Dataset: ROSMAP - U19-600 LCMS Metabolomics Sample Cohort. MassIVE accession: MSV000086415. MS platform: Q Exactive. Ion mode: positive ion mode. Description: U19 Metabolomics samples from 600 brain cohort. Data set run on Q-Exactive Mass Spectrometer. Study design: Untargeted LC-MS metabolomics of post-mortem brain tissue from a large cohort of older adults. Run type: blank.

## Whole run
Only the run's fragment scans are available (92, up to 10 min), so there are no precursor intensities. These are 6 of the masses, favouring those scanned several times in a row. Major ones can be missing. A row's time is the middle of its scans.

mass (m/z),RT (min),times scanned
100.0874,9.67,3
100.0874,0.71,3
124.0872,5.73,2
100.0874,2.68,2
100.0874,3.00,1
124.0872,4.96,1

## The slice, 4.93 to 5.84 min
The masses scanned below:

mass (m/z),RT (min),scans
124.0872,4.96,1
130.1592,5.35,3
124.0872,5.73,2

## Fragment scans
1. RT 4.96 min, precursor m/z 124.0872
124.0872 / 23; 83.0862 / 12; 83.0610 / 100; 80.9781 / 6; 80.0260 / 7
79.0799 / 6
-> Ion formula C6H10N3+; adduct and structure open.

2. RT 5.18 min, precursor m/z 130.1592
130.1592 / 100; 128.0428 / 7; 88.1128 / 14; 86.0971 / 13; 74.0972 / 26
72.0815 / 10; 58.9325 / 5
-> Ion formula C8H20N+; adduct and structure open. Likely class: Organonitrogen compounds.

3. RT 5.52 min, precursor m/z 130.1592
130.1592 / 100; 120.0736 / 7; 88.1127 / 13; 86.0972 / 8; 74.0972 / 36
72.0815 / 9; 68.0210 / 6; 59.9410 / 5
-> Ion formula C8H20N+; adduct and structure open. Likely class: Organonitrogen compounds.

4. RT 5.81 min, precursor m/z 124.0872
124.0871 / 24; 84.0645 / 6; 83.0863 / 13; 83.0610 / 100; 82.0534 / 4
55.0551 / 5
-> Assigned ions: 83.0610 C4H7N2+, 55.0551 C4H7+. Ion formula C6H10N3+; adduct and structure open.

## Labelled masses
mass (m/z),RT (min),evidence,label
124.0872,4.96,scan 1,C6H10N3+
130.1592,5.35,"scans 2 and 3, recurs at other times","C8H20N+ (perhaps background, or a peak's tail)"
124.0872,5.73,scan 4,C6H10N3+